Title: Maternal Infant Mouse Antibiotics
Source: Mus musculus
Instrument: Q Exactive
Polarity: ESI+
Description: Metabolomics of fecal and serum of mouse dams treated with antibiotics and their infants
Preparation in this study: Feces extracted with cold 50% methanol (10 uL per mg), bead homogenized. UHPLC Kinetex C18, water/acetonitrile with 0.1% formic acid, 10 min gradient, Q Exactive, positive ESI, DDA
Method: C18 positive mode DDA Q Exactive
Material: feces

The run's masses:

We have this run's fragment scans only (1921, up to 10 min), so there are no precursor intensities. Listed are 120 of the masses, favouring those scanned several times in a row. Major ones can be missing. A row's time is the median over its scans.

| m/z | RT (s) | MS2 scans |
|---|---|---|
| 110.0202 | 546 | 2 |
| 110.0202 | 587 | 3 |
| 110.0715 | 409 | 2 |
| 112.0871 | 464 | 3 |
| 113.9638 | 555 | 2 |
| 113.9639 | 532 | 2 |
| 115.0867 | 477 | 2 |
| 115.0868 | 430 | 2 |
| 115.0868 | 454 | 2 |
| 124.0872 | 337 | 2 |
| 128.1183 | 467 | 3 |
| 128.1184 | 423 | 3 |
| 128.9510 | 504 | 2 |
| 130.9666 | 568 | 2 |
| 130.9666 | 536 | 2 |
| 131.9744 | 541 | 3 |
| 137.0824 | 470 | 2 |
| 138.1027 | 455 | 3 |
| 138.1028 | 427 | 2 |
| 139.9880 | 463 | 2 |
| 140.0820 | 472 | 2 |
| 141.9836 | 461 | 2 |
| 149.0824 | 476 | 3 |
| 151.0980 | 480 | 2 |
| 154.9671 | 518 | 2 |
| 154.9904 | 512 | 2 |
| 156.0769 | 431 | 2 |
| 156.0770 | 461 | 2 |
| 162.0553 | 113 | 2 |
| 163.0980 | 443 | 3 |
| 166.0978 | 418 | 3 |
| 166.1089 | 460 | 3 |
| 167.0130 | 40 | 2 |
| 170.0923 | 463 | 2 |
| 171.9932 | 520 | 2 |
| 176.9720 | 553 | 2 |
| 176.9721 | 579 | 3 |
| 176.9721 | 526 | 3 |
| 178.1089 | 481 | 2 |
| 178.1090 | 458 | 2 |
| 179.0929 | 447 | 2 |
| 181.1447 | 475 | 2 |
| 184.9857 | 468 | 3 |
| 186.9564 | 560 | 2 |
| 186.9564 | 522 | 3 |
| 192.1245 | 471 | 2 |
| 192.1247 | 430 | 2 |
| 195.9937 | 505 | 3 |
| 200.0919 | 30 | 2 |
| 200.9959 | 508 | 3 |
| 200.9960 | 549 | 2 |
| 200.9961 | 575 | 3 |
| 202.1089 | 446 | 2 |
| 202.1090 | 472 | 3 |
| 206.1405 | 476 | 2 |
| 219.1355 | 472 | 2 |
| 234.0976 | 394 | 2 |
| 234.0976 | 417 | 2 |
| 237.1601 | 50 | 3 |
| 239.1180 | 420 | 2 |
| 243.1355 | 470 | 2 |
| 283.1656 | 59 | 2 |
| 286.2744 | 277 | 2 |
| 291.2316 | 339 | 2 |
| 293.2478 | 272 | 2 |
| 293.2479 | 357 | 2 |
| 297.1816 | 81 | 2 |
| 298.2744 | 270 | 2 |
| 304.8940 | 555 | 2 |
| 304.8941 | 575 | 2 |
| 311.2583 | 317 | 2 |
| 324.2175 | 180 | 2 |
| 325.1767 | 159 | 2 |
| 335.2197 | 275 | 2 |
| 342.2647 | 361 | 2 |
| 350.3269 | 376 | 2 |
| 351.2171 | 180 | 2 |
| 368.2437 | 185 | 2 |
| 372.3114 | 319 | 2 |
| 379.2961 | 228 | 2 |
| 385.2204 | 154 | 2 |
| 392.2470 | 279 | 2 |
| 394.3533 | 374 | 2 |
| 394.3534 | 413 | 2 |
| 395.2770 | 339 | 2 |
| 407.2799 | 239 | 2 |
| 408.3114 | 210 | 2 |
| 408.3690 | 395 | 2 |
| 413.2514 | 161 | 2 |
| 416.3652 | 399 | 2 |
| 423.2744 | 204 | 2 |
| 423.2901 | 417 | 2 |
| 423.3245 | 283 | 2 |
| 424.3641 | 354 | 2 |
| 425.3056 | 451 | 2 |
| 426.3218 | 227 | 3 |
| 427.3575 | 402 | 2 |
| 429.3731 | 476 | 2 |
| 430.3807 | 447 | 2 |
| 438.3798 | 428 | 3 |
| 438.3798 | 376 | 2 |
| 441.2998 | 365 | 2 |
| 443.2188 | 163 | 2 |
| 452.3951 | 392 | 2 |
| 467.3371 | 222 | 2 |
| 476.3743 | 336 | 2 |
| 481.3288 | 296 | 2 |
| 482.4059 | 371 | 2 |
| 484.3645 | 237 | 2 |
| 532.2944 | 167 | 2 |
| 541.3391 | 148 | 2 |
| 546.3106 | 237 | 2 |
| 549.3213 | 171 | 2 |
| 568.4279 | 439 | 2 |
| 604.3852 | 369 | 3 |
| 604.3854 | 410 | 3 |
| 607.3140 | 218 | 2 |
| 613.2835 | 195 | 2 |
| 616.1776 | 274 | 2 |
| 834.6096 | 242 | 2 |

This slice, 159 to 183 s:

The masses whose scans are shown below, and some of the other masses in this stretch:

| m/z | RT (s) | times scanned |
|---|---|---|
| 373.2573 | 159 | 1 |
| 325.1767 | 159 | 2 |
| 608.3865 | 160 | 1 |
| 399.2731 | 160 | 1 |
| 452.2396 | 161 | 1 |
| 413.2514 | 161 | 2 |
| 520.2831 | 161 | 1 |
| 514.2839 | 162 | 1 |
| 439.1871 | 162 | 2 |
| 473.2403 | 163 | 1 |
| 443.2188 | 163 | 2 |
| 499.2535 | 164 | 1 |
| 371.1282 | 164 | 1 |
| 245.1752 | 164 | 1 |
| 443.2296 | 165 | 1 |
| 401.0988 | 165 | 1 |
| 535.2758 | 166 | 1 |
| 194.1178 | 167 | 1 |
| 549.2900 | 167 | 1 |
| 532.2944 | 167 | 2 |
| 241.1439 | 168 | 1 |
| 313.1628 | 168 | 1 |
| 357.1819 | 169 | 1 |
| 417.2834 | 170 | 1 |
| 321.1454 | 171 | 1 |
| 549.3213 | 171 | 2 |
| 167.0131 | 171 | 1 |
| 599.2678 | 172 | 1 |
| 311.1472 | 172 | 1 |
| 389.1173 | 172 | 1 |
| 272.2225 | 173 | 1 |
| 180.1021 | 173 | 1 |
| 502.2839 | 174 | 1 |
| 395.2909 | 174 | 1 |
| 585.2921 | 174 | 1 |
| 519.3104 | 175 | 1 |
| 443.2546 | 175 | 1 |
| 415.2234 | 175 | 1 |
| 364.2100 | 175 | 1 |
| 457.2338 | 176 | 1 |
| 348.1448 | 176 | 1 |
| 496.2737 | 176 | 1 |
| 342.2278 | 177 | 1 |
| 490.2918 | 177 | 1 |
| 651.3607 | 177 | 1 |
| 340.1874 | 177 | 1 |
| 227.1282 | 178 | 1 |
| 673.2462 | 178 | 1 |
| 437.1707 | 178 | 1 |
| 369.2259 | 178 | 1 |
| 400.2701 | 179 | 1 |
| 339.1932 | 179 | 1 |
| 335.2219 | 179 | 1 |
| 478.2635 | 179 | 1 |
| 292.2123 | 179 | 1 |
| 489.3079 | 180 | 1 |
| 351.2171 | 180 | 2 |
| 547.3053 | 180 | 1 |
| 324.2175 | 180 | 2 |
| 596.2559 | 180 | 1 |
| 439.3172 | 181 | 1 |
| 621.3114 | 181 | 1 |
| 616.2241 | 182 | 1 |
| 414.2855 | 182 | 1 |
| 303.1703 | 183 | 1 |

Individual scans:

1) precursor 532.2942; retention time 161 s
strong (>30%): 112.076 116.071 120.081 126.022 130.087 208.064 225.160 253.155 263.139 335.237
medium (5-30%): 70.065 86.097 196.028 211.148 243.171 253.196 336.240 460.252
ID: Best ion formula, uncertain: C26H46NO8S+.
Candidates for C26H45NO8S [M+H]+, with the chance of each: CC(CCC(=O)NCCS(=O)(=O)O)C1CCC2C3C(O)CC4C(O)C(O)CCC4(C)C3CC(O)C12C 6% | CC(CCC(=O)NCCS(=O)(=O)O)C1CCC2(O)C3C(O)CC4CC(O)CC(O)C4(C)C3CCC12C 6% | CC(CCC(=O)NCCS(=O)(=O)O)C1CCC2C3C(O)C(O)C4CC(O)CCC4(C)C3CC(O)C12C (in silico) 4% | not listed 84%

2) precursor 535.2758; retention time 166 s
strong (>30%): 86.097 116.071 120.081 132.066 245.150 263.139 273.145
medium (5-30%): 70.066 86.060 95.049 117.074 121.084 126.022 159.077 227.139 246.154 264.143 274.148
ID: Assigned ions: 245.150 C11H21N2O4+, 116.071 C5H10NO2+. C26H39N4O8+; most likely C26H38N4O8 as [M+H]+. No structure assigned.

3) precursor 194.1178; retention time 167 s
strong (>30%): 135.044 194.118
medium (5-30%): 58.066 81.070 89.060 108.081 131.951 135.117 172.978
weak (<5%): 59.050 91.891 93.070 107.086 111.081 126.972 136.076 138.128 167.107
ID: Assigned ions: 135.117 C10H15+, 135.044 C8H7O2+, 58.066 C3H8N+. Composition C11H16NO2+; not identified further.

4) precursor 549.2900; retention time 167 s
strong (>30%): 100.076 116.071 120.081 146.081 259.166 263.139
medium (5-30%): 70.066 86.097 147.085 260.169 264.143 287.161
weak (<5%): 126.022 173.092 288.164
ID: Composition C27H41N4O8+; not identified further. Likely class: Carboxylic acids and derivatives.

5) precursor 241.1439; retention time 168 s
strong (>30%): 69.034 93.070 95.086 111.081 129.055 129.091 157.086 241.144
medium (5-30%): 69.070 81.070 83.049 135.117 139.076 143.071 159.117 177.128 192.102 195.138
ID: Assigned product ions: 129.091 C7H13O2+, 111.081 C7H11O+, 93.070 C7H9+. C13H21O4+; most likely C13H20O4 as [M+H]+. No structure assigned.

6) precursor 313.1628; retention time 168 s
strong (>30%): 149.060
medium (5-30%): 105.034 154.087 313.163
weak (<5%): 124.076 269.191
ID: Composition C14H26NaO6+; not identified further. Another ion of the same compound would help confirm this.

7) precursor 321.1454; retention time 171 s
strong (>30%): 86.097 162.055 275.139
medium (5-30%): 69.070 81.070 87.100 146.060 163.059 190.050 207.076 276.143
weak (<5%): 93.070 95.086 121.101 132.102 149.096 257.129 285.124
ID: C16H21N2O5+; most likely C16H20N2O5 as [M+H]+. No structure assigned. Likely class: Carboxylic acids and derivatives.

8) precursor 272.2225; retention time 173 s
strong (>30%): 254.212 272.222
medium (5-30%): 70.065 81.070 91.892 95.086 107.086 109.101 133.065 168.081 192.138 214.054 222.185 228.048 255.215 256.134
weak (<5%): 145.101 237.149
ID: Assigned product ions: 254.212 C15H28NO2+, 95.086 C7H11+, 81.070 C6H9+. Composition C15H30NO3+; not identified further.

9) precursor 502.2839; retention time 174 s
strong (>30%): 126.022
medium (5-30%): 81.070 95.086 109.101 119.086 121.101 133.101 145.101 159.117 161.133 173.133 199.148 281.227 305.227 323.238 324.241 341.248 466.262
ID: Fragments: 323.238 C23H31O+, 305.227 C23H29+, 161.133 C12H17+, 159.117 C12H15+, 126.022 C2H8NO3S+, 95.086 C7H11+. C25H44NO7S+; most likely C25H43NO7S as [M+H]+. No structure assigned. Likely class: Steroids and steroid derivatives.
Candidates for C25H43NO7S [M+H]+, with the chance of each: CC(CC(=O)NCCS(=O)(=O)O)C1CCC2C3C(O)C(O)C4CC(O)CCC4(C)C3CCC12C (in silico) 15% | not listed 85%

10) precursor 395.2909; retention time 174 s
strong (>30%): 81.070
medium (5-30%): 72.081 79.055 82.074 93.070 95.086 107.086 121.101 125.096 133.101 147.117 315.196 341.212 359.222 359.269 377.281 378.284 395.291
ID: Fragment formulas: 377.281 C22H37N2O3+, 81.070 C6H9+, 72.081 C4H10N+. Composition C22H39N2O4+; not identified further.

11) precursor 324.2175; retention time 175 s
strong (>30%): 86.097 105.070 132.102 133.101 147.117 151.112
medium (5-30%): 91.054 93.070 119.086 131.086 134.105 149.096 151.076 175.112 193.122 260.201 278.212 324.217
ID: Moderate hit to JA-L-Ile, CCC=CCC1C(=O)CCC1CC(=O)NC(C(=O)O)C(C)CC; C18H29NO4 as [M+H]+. The formula is firmer than the structure. Belongs to Carboxylic acids and derivatives.

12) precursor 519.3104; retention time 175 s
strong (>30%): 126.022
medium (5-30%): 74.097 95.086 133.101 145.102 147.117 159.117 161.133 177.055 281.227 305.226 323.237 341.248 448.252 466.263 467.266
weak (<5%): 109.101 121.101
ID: Elutes with scan 9, and together they fit one molecule, C25H43NO7S, as [M+H]+ there and [M+NH4]+ here. That would make the ion C25H47N2O7S+.
Candidates for C25H43NO7S [M+NH4]+, with the chance of each: CC(CC(=O)NCCS(=O)(=O)O)C1CCC2C3C(O)CC4CC(O)CCC4(C)C3CC(O)C12C 16% | CC(CC(=O)NCCS(=O)(=O)O)C1CCC2C3C(O)C(O)C4CC(O)CCC4(C)C3CCC12C (in silico) 12% | CC12CCC(O)CC1CC(O)C1C2CC(O)C2(C)C(CCCC(=O)NCCS(=O)(=O)O)CCC12 4% | not listed 68%

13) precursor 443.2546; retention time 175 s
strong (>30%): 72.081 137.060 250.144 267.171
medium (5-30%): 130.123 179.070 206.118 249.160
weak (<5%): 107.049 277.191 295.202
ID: C25H35N2O5+; most likely C25H34N2O5 as [M+H]+. No structure assigned.

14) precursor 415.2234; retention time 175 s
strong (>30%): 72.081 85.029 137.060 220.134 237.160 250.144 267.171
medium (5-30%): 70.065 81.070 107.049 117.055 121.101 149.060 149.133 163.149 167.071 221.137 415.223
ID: Assigned product ions: 250.144 C14H20NO3+, 220.134 C13H18NO2+, 72.081 C4H10N+. C23H31N2O5+; most likely C23H30N2O5 as [M+H]+. No structure assigned. Likely class: Phenols.
Candidates for C23H30N2O5 [M+H]+, with the chance of each: COc1cc(CCC(=O)NCCCCNC(=O)CCc2ccc(O)cc2)ccc1O (in silico) 21% | not listed 79%

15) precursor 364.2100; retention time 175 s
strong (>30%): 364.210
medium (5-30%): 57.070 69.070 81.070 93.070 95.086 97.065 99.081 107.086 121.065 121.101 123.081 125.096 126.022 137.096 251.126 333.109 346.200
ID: C18H31NNaO5+; most likely C18H31NO5 as [M+Na]+. No structure assigned.

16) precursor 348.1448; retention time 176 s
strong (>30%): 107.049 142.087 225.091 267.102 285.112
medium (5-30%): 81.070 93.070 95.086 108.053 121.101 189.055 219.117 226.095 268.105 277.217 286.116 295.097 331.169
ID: Composition C18H22NO6+; not identified further.

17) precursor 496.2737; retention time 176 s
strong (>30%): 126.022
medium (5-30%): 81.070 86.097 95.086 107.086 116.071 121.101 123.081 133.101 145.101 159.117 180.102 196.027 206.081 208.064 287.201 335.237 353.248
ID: Assigned ions: 208.064 C7H14NO4S+, 180.102 C10H14NO2+, 126.022 C2H8NO3S+. Composition C26H42NO6S+; not identified further. Likely class: Steroids and steroid derivatives.

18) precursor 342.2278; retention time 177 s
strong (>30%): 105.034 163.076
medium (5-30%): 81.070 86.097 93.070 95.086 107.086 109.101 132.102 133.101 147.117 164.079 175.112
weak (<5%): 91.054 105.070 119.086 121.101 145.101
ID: Comes out with scan 15, and the two masses fit one molecule, C18H31NO5, as [M+Na]+ there and [M+H]+ here. So this ion is probably C18H32NO5+.
Candidates for C18H28O5 [M+NH4]+, with the chance of each: 2-[2-(2-ethoxypropoxy)propoxy]propyl benzoate, CCOC(C)COC(C)COC(C)COC(=O)c1ccccc1 24% | CC(C)OCC(C)OCCOCC(C)OC(=O)c1ccccc1 5% | not listed 71%

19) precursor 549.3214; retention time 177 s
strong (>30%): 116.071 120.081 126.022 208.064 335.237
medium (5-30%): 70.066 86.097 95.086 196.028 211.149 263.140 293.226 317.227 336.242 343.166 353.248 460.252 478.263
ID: Composition C26H49N2O8S+; not identified further. Another ion of the same compound would help confirm this.

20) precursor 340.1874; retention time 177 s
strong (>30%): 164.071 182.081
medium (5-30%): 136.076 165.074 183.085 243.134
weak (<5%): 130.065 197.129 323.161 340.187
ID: Level 4: C16H25N3O5 | [M+H]+.

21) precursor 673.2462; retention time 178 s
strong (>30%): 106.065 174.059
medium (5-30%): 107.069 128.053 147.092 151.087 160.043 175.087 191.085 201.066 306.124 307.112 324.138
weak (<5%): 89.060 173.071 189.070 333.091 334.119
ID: Fragments: 174.059 C7H12NO2S+, 160.043 C6H10NO2S+, 128.053 C6H10NS+, 106.065 C7H8N+. Tentatively CC1(C)SC(CNC(=O)C(NC(=O)C(NC(=O)C(N)c2ccccc2)C2NC(C(=O)O)C(C)(C)S2)c2ccccc2)NC1C(=O)O or a related isomer (C31H40N6O7S2, [M+H]+). Likely class: Carboxylic acids and derivatives.
Candidates for C31H40N6O7S2 [M+H]+, with the chance of each: CC1(C)SC(CNC(=O)C(NC(=O)C(NC(=O)C(N)c2ccccc2)C2NC(C(=O)O)C(C)(C)S2)c2ccccc2)NC1C(=O)O 41% | not listed 59%

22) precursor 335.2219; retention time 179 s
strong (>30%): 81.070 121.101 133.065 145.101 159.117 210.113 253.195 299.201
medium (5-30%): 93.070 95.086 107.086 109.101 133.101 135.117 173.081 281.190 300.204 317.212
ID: Composition C20H31O4+; not identified further.

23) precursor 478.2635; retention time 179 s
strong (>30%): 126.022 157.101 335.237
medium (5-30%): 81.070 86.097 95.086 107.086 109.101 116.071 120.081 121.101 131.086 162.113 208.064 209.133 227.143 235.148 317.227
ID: Composition C26H40NO5S+; not identified further. Likely class: Steroids and steroid derivatives.

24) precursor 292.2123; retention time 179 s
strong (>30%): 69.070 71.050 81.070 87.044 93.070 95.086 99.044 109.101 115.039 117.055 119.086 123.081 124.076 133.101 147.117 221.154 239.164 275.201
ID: Composition C14H30NO5+; not identified further.

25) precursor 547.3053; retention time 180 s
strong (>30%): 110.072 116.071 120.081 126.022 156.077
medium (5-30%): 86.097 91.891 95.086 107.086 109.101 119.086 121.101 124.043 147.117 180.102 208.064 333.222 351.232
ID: Best ion formula, uncertain: C26H47N2O8S+.
Candidates for C26H43NO8S [M+NH4]+, with the chance of each: CC(C=CC(=O)NCCS(=O)(=O)O)C1CCC2C3C(O)C(O)C4CC(O)CCC4(C)C3CC(O)C12C 14% | not listed 86%

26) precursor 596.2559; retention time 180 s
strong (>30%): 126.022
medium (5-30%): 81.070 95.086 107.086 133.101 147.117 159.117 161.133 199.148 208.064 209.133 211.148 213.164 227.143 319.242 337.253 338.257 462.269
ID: Fragments: 159.117 C12H15+, 126.022 C2H8NO3S+. C26H46NO10S2+; most likely C26H45NO10S2 as [M+H]+. No structure assigned. Likely class: Steroids and steroid derivatives.
Candidates for C26H45NO10S2 [M+H]+, with the chance of each: CC(CCC(=O)NCCS(=O)(=O)O)C1CCC2C3C(OS(=O)(=O)O)CC4CC(O)CCC4(C)C3CC(O)C12C 10% | 3-Sulfocholyltaurine, CC(CCC(=O)NCCS(=O)(=O)O)C1CCC2C3C(O)CC4CC(OS(=O)(=O)O)CCC4(C)C3CC(O)C12C 7% | not listed 83%

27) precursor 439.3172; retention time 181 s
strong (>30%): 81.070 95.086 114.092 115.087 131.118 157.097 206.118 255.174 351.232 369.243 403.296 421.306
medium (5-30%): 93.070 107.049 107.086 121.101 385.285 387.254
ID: Best ion formula, uncertain: C24H43N2O5+.

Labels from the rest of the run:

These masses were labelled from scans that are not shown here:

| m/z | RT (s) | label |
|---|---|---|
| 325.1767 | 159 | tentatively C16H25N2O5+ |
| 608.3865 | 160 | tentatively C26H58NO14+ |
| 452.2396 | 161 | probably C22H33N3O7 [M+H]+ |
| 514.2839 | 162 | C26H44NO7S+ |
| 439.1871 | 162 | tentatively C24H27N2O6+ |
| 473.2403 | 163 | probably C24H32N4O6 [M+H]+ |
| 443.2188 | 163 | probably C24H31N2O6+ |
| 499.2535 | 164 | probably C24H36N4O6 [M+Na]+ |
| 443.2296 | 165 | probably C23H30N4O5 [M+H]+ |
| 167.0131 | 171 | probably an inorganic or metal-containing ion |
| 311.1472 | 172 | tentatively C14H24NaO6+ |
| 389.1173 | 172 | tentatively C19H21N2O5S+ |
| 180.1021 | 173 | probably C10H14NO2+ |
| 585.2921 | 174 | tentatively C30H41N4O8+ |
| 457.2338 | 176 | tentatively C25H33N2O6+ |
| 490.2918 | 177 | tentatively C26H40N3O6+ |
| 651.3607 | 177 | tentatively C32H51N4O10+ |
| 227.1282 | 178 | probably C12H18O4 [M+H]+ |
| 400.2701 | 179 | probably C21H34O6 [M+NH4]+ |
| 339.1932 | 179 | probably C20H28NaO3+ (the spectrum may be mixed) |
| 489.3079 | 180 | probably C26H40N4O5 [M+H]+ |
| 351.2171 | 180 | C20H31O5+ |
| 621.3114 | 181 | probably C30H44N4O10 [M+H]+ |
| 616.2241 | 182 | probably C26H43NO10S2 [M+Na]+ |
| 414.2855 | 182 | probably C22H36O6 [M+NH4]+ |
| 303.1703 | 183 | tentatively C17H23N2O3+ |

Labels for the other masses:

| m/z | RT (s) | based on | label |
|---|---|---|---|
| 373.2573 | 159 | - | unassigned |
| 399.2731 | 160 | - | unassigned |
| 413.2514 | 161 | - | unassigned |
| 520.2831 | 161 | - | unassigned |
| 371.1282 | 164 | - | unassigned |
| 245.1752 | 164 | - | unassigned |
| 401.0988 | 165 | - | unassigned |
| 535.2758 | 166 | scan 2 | probably C26H38N4O8 [M+H]+ |
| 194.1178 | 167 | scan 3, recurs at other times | C11H16NO2+ (perhaps background, or a peak's tail) |
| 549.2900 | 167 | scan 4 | C27H41N4O8+ |
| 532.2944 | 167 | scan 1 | tentatively C26H46NO8S+ |
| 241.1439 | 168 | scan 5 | probably C13H20O4 [M+H]+ |
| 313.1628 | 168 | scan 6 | probably C14H26NaO6+ |
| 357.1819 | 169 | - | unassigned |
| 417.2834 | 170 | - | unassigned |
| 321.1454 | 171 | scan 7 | probably C16H20N2O5 [M+H]+ |
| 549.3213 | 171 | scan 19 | probably C26H49N2O8S+ |
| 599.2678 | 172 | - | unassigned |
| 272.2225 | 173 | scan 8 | C15H30NO3+ |
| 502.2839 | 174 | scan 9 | probably C25H43NO7S [M+H]+ |
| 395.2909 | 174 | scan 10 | C22H39N2O4+ |
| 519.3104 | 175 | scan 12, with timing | probably [M+NH4]+ of the molecule that gives 502.2839 (C25H43NO7S) |
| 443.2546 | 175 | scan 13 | probably C25H34N2O5 [M+H]+ |
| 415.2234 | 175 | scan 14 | probably C23H30N2O5 [M+H]+ |
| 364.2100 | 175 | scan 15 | probably C18H31NO5 [M+Na]+ |
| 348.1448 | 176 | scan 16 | C18H22NO6+ |
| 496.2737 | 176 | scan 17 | C26H42NO6S+ |
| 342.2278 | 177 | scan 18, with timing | probably [M+H]+ of the molecule that gives 364.2100 (C18H31NO5) |
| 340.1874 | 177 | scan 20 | probably C16H25N3O5 [M+H]+ |
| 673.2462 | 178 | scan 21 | tentatively CC1(C)SC(CNC(=O)C(NC(=O)C(NC(=O)C(N)c2ccccc2)C2NC(C(=O)O)C(C)(C)S2)c2ccccc2)NC1C(=O)O or an isomer, C31H40N6O7S2 [M+H]+ |
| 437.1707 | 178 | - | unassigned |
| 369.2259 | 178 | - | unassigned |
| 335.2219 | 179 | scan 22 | C20H31O4+ |
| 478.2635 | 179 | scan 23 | C26H40NO5S+ |
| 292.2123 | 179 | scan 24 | C14H30NO5+ |
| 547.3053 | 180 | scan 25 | tentatively C26H47N2O8S+ |
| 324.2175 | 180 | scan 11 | tentatively JA-L-Ile or an isomer, C18H29NO4 [M+H]+ |
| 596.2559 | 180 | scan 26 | probably C26H45NO10S2 [M+H]+ |
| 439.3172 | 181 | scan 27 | tentatively C24H43N2O5+ |

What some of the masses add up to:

- At 174 s, 2 masses probably come from one molecule, C25H43NO7S: 502.2839 [M+H]+ and 519.3104 [M+NH4]+.
- At 175 s, 2 masses probably come from one molecule, C18H31NO5: 364.2100 [M+Na]+ and 342.2278 [M+H]+.